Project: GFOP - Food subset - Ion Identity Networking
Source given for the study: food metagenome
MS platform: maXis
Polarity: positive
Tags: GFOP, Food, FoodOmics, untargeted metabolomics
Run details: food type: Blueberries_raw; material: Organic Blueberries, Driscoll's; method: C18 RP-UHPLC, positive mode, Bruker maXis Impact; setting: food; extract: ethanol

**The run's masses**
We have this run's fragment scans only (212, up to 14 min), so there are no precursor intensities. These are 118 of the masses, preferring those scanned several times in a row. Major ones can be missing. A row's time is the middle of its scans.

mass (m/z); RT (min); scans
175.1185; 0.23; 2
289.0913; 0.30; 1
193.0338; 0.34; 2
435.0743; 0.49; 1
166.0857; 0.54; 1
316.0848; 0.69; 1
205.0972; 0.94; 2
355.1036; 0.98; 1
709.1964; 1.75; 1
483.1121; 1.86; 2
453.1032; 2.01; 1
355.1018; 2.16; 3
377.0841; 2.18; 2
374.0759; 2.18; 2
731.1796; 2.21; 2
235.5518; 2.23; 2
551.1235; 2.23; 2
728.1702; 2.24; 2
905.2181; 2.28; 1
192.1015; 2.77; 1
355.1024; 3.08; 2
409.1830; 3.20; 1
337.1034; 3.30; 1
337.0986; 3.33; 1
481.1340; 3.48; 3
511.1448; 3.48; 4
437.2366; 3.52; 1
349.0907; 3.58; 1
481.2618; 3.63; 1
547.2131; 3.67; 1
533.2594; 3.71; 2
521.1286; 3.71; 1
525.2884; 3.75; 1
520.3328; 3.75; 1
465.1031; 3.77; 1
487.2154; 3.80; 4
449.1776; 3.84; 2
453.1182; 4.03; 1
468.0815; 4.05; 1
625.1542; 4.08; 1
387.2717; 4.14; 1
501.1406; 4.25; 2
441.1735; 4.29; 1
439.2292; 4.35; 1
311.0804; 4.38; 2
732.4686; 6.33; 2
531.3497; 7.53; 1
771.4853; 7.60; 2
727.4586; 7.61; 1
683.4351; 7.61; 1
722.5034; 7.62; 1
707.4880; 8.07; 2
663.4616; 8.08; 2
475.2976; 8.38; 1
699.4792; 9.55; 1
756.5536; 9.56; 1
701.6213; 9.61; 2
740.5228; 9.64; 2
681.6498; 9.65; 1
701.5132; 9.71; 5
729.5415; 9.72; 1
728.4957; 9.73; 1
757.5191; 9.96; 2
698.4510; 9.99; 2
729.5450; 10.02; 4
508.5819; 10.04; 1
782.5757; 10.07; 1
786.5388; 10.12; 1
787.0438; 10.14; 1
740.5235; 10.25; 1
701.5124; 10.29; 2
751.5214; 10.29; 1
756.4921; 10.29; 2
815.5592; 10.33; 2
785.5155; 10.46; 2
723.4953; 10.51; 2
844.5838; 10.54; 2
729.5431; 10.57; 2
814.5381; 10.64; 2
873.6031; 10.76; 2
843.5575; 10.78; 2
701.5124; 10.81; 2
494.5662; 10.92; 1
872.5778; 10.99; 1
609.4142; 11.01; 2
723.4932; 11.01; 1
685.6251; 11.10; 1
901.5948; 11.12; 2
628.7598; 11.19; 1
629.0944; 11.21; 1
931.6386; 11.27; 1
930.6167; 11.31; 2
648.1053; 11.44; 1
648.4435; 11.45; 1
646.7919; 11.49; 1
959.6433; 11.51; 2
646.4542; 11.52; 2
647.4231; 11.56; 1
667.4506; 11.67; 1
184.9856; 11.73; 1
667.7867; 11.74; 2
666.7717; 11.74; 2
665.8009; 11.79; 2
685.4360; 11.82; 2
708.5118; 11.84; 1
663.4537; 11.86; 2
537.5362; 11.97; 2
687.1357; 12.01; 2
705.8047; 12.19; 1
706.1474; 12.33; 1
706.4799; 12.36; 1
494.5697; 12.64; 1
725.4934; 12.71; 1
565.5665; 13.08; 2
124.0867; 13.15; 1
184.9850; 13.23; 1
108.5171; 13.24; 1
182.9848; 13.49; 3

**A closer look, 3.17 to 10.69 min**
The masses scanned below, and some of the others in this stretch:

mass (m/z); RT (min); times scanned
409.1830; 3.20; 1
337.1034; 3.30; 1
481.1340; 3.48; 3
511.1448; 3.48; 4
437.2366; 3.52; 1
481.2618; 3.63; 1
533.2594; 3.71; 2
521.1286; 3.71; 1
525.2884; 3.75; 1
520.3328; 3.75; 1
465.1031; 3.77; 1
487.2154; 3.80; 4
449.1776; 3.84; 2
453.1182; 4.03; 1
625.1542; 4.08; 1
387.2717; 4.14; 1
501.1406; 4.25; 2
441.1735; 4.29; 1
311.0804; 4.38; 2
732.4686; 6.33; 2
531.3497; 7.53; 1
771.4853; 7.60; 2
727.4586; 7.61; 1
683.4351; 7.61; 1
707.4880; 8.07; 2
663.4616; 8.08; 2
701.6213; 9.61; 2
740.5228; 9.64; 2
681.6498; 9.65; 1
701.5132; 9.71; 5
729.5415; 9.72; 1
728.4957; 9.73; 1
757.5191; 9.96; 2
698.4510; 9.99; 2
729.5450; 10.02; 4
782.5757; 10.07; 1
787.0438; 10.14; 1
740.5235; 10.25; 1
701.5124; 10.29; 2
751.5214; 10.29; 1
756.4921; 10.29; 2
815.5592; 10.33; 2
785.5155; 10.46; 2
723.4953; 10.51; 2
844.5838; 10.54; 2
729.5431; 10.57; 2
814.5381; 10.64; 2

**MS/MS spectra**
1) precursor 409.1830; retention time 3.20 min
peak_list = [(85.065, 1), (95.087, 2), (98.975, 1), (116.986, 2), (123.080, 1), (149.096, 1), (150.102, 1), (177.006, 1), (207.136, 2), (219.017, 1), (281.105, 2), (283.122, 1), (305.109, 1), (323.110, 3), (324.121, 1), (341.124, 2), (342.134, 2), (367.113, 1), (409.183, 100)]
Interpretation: Composition C19H30NaO8+; not identified further. This scan alone may not settle the call.

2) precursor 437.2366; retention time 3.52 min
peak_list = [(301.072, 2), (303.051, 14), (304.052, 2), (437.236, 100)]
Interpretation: Best ion formula, uncertain: C18H38NaO10+. Another ion of the same compound would help confirm this.

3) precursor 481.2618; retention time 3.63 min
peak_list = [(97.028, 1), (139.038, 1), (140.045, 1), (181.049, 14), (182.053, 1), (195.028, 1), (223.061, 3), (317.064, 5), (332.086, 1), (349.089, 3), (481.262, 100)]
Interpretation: [M+Na]+ of C20H42O11; best candidate, uncertain: decaethylene glycol, OCCOCCOCCOCCOCCOCCOCCOCCOCCOCCO. Another ion of the same compound would help confirm this. (p = 0.64).
Fragment ions: m/z 481.262 precursor; m/z 223.061 C11H11O5+; m/z 195.028 C9H7O5+; m/z 181.049 C9H9O4+; m/z 97.028 C5H5O2+

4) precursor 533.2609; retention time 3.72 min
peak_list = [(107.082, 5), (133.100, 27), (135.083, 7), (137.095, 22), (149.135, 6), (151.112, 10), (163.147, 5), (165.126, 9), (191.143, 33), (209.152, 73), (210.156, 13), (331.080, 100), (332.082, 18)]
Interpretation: Ion C25H41O12+, likely [M+H]+ of C25H40O12; structure open. (p = 0.76).
Fragment ions: m/z 209.152 C13H21O2+; m/z 191.143 C13H19O+; m/z 165.126 C11H17O+; m/z 163.147 C12H19+; m/z 151.112 C10H15O+; m/z 137.095 C9H13O+; m/z 133.100 C10H13+

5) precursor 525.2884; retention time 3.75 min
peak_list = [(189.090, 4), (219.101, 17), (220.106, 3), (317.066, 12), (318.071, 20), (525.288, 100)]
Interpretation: Composition C22H46NaO12+; not identified further. Another ion of the same compound would help confirm this.

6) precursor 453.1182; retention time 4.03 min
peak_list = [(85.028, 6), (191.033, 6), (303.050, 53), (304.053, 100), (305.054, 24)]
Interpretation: Composition C24H21O9+; not identified further. This scan alone may not settle the call.

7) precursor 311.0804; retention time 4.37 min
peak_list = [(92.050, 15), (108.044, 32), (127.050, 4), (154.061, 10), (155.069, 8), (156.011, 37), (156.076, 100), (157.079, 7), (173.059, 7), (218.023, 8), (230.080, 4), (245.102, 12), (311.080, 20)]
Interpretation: [M+H]+ of C12H14N4O4S, probably Sulfadimethoxine, COc1cc(NS(=O)(=O)c2ccc(N)cc2)nc(OC)n1. (p = 0.79). Class: Benzene and substituted derivatives.
Structure candidates for C12H14N4O4S [M+H]+, most likely first: Sulfadimethoxine, COc1cc(NS(=O)(=O)c2ccc(N)cc2)nc(OC)n1 0.79; sulphamoprine, COc1cc(OC)nc(NS(=O)(=O)c2ccc(N)cc2)n1 0.09; Sulfadoxine, COc1ncnc(NS(=O)(=O)c2ccc(N)cc2)c1OC 0.05; other 0.07
Fragment ions: m/z 311.080 precursor; m/z 245.102 C12H13N4O2+ loss of H2O2S; m/z 218.023 C6H8N3O4S+ (piece *S(=O)(=O)Nc1cc(OC)nc(OC)n1); m/z 156.076 C6H10N3O2+ (piece *Nc1cc(OC)nc(OC)n1); m/z 156.011 C6H6NO2S+ (piece *S(=O)(=O)c1ccc(N)cc1); m/z 154.061 C6H8N3O2+ (piece *Nc1cc(OC)nc(OC)n1); m/z 127.050 C5H7N2O2+; m/z 108.044 C6H6NO+; m/z 92.050 C6H6N+ (piece *c1ccc(N)cc1)

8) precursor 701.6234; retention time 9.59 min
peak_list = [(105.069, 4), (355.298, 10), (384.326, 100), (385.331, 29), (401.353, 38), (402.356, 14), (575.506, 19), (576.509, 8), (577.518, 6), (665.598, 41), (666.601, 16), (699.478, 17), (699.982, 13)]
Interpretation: Best ion formula, uncertain: C44H81N2O4+. (p = 0.67). Class: Fatty Acyls.
Structure candidates for C44H80N2O4 [M+H]+, most likely first: CCCCCCC(O)CCCCCCCCCCC(=O)NCc1cccc(CNC(=O)CCCCCCCCCCC(O)CCCCCC)c1 0.28; CCCCCCC(O)CCCCCCCCCCC(=O)NCc1ccc(CNC(=O)CCCCCCCCCCC(O)CCCCCC)cc1 0.17; CCCCCCCC(O)CCCCCCCCCC(=O)NCc1cccc(CNC(=O)CCCCCCCCCC(O)CCCCCCC)c1 0.03; other 0.52
Fragment ions: m/z 665.598 C44H77N2O2+ loss of 2 H2O; m/z 577.518 C37H69O4+; m/z 401.353 C26H45N2O+; m/z 384.326 C26H42NO+; m/z 355.298 C25H39O+; m/z 105.069 C8H9+

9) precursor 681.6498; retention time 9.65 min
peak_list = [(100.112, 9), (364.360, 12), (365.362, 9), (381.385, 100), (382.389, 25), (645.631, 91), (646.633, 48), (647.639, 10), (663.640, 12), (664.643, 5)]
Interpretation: Tentatively CCCCCCC(O)CCCCCCCCCCC(=O)NCCCCCCNC(=O)CCCCCCCCCCC(O)CCCCCC or a related isomer (C42H84N2O4, [M+H]+). (p = 0.51).
Fragment ions: m/z 663.640 C42H83N2O3+ loss of H2O; m/z 645.631 C42H81N2O2+ loss of 2 H2O; m/z 381.385 C24H49N2O+; m/z 100.112 C6H14N+

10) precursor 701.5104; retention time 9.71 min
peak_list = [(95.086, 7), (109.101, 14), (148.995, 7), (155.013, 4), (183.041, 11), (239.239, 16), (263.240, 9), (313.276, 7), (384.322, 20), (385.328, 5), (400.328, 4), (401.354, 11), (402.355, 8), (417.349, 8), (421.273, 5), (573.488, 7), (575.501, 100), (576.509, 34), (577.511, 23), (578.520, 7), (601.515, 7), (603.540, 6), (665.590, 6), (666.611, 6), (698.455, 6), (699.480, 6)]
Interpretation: Tentatively 1-palmitoyl-2-linoleoyl-glycero-3-phosphoethanol, CCCCCC=CCC=CCCCCCCCC(=O)OC(COC(=O)CCCCCCCCCCCCCCC)COP(=O)(O)OCC or a related isomer (C39H73O8P, [M+H]+). (p = 0.52). Class: Glycerophospholipids.
Fragment ions: m/z 601.515 C39H69O4+; m/z 576.509 C37H68O4+•; m/z 575.501 C37H67O4+; m/z 573.488 C37H65O4+; m/z 421.273 C21H42O6P+; m/z 417.349 C24H50O3P+; m/z 183.041 C5H12O5P+; m/z 109.101 C8H13+; m/z 95.086 C7H11+

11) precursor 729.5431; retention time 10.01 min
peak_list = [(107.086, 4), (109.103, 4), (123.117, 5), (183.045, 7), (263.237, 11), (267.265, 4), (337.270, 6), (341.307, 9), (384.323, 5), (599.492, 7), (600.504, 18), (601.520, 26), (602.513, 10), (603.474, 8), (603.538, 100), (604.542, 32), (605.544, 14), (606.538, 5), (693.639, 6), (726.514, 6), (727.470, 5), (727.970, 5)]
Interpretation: Composition C41H78O8P+; not identified further.

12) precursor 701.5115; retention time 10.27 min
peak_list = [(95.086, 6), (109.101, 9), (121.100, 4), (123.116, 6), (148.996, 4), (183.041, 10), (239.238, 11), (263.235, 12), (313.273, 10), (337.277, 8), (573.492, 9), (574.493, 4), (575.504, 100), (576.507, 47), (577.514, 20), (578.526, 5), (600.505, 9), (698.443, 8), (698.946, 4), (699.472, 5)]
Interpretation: Tentatively 1-palmitoyl-2-linoleoyl-glycero-3-phosphoethanol, CCCCCC=CCC=CCCCCCCCC(=O)OC(COC(=O)CCCCCCCCCCCCCCC)COP(=O)(O)OCC or a related isomer (C39H73O8P, [M+H]+). (p = 0.54).
Fragment ions: m/z 577.514 C37H69O4+; m/z 575.504 C37H67O4+; m/z 313.273 C19H37O3+; m/z 263.235 C18H31O+; m/z 183.041 C5H12O5P+; m/z 123.116 C9H15+; m/z 121.100 C9H13+; m/z 109.101 C8H13+; m/z 95.086 C7H11+

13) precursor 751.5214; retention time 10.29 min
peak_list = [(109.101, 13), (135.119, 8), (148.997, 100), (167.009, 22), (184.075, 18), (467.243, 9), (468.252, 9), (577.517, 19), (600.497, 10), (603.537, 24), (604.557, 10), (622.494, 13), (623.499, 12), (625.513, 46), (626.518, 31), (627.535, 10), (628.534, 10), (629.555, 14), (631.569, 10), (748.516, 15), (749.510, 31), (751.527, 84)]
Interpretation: Ion C41H77NaO8P+, likely [M+Na]+ of C41H77O8P; structure open. (p = 0.90). Class: Glycerophospholipids.
Fragment ions: m/z 751.527 precursor; m/z 627.535 C39H72NaO4+; m/z 603.537 C39H71O4+; m/z 148.997 C2H7NaO4P+; m/z 109.101 C8H13+

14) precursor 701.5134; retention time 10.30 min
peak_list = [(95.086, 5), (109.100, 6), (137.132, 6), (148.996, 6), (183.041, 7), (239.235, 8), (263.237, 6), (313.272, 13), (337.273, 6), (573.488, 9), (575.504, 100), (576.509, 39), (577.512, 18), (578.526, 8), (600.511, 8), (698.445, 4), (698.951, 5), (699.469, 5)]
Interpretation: Tentatively 1-palmitoyl-2-linoleoyl-glycero-3-phosphoethanol, CCCCCC=CCC=CCCCCCCCC(=O)OC(COC(=O)CCCCCCCCCCCCCCC)COP(=O)(O)OCC or a related isomer (C39H73O8P, [M+H]+). (p = 0.55). Class: Glycerophospholipids.
Fragment ions: m/z 575.504 C37H67O4+; m/z 573.488 C37H65O4+; m/z 337.273 C21H37O3+; m/z 313.272 C19H37O3+; m/z 263.237 C18H31O+; m/z 183.041 C5H12O5P+; m/z 137.132 C10H17+; m/z 95.086 C7H11+

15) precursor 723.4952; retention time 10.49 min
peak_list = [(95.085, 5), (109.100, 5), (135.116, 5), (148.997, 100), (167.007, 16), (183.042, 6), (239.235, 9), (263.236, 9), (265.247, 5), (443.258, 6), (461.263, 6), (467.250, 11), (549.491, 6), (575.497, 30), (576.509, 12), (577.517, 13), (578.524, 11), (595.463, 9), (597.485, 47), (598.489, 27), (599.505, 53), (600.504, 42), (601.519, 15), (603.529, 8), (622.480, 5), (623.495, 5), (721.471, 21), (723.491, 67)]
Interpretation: Tentatively CCCCCC=CCC=CCCCCCCCC(=O)OCC(COP(=O)(O)OCC)OC(=O)CCCCCCCCCCCCCCC or a related isomer (C39H73O8P, [M+Na]+). (p = 0.52). Class: Glycerophospholipids.
Fragment ions: m/z 723.491 precursor; m/z 603.529 C37H72NaO4+; m/z 598.489 C37H67NaO4+•; m/z 467.250 C23H41NaO6P+; m/z 263.236 C18H31O+; m/z 167.007 C2H9NaO5P+; m/z 148.997 C2H7NaO4P+; m/z 135.116 C10H15+; m/z 109.100 C8H13+; m/z 95.085 C7H11+

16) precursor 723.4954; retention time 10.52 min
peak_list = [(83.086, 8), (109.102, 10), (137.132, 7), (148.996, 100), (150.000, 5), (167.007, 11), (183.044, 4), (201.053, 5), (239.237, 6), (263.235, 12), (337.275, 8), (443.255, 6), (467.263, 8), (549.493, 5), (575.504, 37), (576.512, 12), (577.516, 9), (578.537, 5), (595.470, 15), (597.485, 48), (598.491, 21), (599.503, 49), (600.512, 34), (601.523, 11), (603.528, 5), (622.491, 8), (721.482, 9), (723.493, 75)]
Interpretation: Ion C41H72O8P+, likely [M+H]+ of C41H71O8P; structure open. This scan alone may not settle the call. (p = 0.82).
Fragment ions: m/z 723.493 precursor; m/z 600.512 C39H68O4+•; m/z 599.503 C39H67O4+; m/z 577.516 C37H69O4+; m/z 576.512 C37H68O4+•; m/z 575.504 C37H67O4+; m/z 443.255 C23H40O6P+; m/z 239.237 C16H31O+; m/z 201.053 C12H9O3+; m/z 183.044 C12H7O2+; m/z 137.132 C10H17+; m/z 83.086 C6H11+

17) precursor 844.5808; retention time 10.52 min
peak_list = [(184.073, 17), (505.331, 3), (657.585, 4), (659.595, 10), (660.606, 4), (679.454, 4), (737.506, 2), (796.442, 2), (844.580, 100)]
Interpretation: Best ion formula, uncertain: C49H83NO8P+. This scan alone may not settle the call. (p = 0.58).
Fragment ions: m/z 844.580 precursor; m/z 737.506 C42H74O8P+; m/z 660.606 C46H78NO+; m/z 659.595 C43H79O4+; m/z 505.331 C33H45O4+; m/z 184.073 C5H15NO4P+

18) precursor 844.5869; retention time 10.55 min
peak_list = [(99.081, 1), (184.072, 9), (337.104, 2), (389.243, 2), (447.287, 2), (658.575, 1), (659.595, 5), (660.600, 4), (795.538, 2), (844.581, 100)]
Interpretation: Best ion formula, uncertain: C49H83NO8P+. This scan alone may not settle the call. (p = 0.74).
Fragment ions: m/z 844.581 precursor; m/z 660.600 C43H80O4+•; m/z 659.595 C43H79O4+; m/z 658.575 C42H76NO4+; m/z 389.243 C20H38O5P+; m/z 184.072 C5H15NO4P+; m/z 99.081 C6H11O+

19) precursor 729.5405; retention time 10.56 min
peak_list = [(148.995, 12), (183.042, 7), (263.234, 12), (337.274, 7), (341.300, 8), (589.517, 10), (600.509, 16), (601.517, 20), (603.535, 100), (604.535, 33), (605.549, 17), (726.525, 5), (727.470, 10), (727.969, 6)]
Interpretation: Tentatively CCCCCC=CCC=CCCCCCCCC(=O)OC(COC(=O)CCCCCCCCCCCCCCCCC)COP(=O)(O)OCC or a related isomer (C41H77O8P, [M+H]+). (p = 0.63).
Fragment ions: m/z 605.549 C39H73O4+; m/z 603.535 C39H71O4+; m/z 601.517 C39H69O4+; m/z 600.509 C39H68O4+•; m/z 589.517 C38H69O4+; m/z 337.274 C21H37O3+; m/z 183.042 C5H12O5P+

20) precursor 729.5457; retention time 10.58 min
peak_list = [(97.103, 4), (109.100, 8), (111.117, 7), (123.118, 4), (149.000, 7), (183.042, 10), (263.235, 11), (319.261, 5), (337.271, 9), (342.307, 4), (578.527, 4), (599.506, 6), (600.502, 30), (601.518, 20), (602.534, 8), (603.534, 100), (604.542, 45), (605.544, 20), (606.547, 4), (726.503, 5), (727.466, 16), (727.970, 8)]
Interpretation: Tentatively CCCCCC=CCC=CCCCCCCCC(=O)OC(COC(=O)CCCCCCCCCCCCCCCCC)COP(=O)(O)OCC or a related isomer (C41H77O8P, [M+H]+). (p = 0.62).
Fragment ions: m/z 604.542 C39H72O4+•; m/z 603.534 C39H71O4+; m/z 601.518 C39H69O4+; m/z 319.261 C21H35O2+; m/z 263.235 C18H31O+; m/z 183.042 C5H12O5P+; m/z 149.000 C4H6O4P+; m/z 111.117 C8H15+; m/z 109.100 C8H13+

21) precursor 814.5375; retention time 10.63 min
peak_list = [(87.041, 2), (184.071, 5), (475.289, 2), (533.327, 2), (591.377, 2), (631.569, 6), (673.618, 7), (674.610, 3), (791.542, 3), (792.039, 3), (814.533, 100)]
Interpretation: Best ion formula, uncertain: C47H77NO8P+. This scan alone may not settle the call.

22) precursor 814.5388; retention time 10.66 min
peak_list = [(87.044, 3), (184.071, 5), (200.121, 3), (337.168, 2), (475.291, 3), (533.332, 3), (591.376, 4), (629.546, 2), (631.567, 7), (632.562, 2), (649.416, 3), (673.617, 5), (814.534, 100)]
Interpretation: Best ion formula, uncertain: C47H77NO8P+. This scan alone may not settle the call.

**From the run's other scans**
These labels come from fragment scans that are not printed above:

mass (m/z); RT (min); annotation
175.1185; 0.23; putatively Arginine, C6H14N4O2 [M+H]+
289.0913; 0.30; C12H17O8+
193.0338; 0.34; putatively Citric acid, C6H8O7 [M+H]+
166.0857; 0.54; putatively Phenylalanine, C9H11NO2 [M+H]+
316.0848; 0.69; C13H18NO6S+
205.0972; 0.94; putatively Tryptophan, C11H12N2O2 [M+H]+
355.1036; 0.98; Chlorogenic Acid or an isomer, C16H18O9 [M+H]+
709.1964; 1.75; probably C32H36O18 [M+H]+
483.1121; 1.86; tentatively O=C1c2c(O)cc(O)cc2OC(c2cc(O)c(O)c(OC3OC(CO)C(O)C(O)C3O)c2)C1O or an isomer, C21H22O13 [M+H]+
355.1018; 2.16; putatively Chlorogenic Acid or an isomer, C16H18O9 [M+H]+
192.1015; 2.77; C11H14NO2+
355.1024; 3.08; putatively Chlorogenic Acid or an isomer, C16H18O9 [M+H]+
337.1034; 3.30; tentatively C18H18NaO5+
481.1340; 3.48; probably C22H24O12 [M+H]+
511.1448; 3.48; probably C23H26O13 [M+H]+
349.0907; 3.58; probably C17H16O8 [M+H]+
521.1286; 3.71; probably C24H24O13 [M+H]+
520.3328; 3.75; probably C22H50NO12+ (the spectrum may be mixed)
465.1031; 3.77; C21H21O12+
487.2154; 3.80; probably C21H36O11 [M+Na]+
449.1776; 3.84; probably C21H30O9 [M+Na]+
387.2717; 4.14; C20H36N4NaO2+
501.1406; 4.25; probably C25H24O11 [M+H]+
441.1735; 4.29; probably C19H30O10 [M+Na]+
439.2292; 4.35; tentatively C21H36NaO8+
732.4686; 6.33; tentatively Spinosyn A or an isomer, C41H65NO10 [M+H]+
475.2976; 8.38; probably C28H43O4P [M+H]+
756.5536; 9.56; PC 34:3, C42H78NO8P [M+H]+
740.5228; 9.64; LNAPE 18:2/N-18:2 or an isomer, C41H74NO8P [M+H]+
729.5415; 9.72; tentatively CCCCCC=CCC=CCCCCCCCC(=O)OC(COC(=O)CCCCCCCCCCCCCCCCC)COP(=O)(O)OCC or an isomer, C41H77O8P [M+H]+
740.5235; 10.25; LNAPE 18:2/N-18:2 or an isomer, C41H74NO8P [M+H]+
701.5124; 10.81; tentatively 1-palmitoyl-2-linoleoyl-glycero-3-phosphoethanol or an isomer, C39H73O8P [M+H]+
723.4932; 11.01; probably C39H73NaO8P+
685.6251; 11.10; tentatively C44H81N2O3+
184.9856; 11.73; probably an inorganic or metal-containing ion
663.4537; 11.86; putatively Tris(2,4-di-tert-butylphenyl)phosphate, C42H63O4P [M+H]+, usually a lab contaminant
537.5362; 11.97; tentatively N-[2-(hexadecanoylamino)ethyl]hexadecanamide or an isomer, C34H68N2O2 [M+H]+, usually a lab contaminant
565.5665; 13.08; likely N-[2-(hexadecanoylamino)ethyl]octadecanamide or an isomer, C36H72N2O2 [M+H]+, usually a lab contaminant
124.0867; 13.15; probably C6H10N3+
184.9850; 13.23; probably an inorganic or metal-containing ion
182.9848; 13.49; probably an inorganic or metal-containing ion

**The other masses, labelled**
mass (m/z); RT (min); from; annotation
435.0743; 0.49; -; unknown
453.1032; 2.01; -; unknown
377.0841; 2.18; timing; probably [M+Na]+ of the molecule that gives 355.1018 (putatively Chlorogenic Acid or an isomer)
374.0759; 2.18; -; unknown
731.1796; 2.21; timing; probably [2M+Na]+ of the molecule that gives 355.1018 (putatively Chlorogenic Acid or an isomer)
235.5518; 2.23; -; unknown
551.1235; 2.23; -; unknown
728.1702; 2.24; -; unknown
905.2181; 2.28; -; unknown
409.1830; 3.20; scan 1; probably C19H30NaO8+
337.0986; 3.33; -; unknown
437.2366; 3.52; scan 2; tentatively C18H38NaO10+
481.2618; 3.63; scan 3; tentatively decaethylene glycol, C20H42O11 [M+Na]+, usually a lab contaminant
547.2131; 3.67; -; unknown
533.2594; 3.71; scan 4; probably C25H40O12 [M+H]+
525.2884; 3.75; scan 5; probably C22H46NaO12+
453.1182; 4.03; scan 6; probably C24H21O9+
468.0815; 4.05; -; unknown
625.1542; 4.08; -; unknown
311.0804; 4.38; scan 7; likely Sulfadimethoxine, C12H14N4O4S [M+H]+, often an added standard
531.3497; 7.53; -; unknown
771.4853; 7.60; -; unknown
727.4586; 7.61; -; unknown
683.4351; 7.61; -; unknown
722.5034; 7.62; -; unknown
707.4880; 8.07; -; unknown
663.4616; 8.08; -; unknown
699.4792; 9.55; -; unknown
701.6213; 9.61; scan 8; tentatively C44H81N2O4+
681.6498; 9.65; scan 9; tentatively CCCCCCC(O)CCCCCCCCCCC(=O)NCCCCCCNC(=O)CCCCCCCCCCC(O)CCCCCC or an isomer, C42H84N2O4 [M+H]+, usually a lab contaminant
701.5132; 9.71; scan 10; tentatively 1-palmitoyl-2-linoleoyl-glycero-3-phosphoethanol or an isomer, C39H73O8P [M+H]+
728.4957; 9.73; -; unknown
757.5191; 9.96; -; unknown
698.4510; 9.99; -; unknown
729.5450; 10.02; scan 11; probably C41H78O8P+
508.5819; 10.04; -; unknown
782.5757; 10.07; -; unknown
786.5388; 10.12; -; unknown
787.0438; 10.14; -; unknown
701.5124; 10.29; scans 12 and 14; tentatively 1-palmitoyl-2-linoleoyl-glycero-3-phosphoethanol or an isomer, C39H73O8P [M+H]+
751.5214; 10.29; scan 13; probably C41H77O8P [M+Na]+
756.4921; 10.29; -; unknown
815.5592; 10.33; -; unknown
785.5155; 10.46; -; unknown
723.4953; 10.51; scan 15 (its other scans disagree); tentatively CCCCCC=CCC=CCCCCCCCC(=O)OCC(COP(=O)(O)OCC)OC(=O)CCCCCCCCCCCCCCC or an isomer, C39H73O8P [M+Na]+
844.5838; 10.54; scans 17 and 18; tentatively C49H83NO8P+
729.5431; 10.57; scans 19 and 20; tentatively CCCCCC=CCC=CCCCCCCCC(=O)OC(COC(=O)CCCCCCCCCCCCCCCCC)COP(=O)(O)OCC or an isomer, C41H77O8P [M+H]+
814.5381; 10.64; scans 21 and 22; tentatively C47H77NO8P+
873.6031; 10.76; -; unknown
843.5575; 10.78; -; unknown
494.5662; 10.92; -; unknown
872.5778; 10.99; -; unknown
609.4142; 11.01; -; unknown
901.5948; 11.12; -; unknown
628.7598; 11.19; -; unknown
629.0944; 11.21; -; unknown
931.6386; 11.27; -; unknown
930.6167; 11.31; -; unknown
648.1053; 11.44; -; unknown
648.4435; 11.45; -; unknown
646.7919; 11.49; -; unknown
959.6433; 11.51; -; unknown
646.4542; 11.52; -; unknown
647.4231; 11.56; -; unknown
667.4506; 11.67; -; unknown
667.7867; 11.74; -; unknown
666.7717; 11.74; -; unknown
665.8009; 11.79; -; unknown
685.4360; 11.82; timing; probably [M+Na]+ of the molecule that gives 663.4537 (putatively Tris(2,4-di-tert-butylphenyl)phosphate), usually a lab contaminant
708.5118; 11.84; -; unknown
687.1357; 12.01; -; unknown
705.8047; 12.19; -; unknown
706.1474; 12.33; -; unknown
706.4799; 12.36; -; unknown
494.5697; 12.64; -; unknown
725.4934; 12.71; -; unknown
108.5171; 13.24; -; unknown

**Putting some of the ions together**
- At 2.16 min, 3 masses probably come from one molecule, putatively Chlorogenic Acid or an isomer (C16H18O9): 355.1018 [M+H]+, 377.0841 [M+Na]+ and 731.1796 [2M+Na]+.
- At 11.86 min, 2 masses probably come from one molecule, putatively Tris(2,4-di-tert-butylphenyl)phosphate (C42H63O4P), usually a lab contaminant: 663.4537 [M+H]+ and 685.4360 [M+Na]+.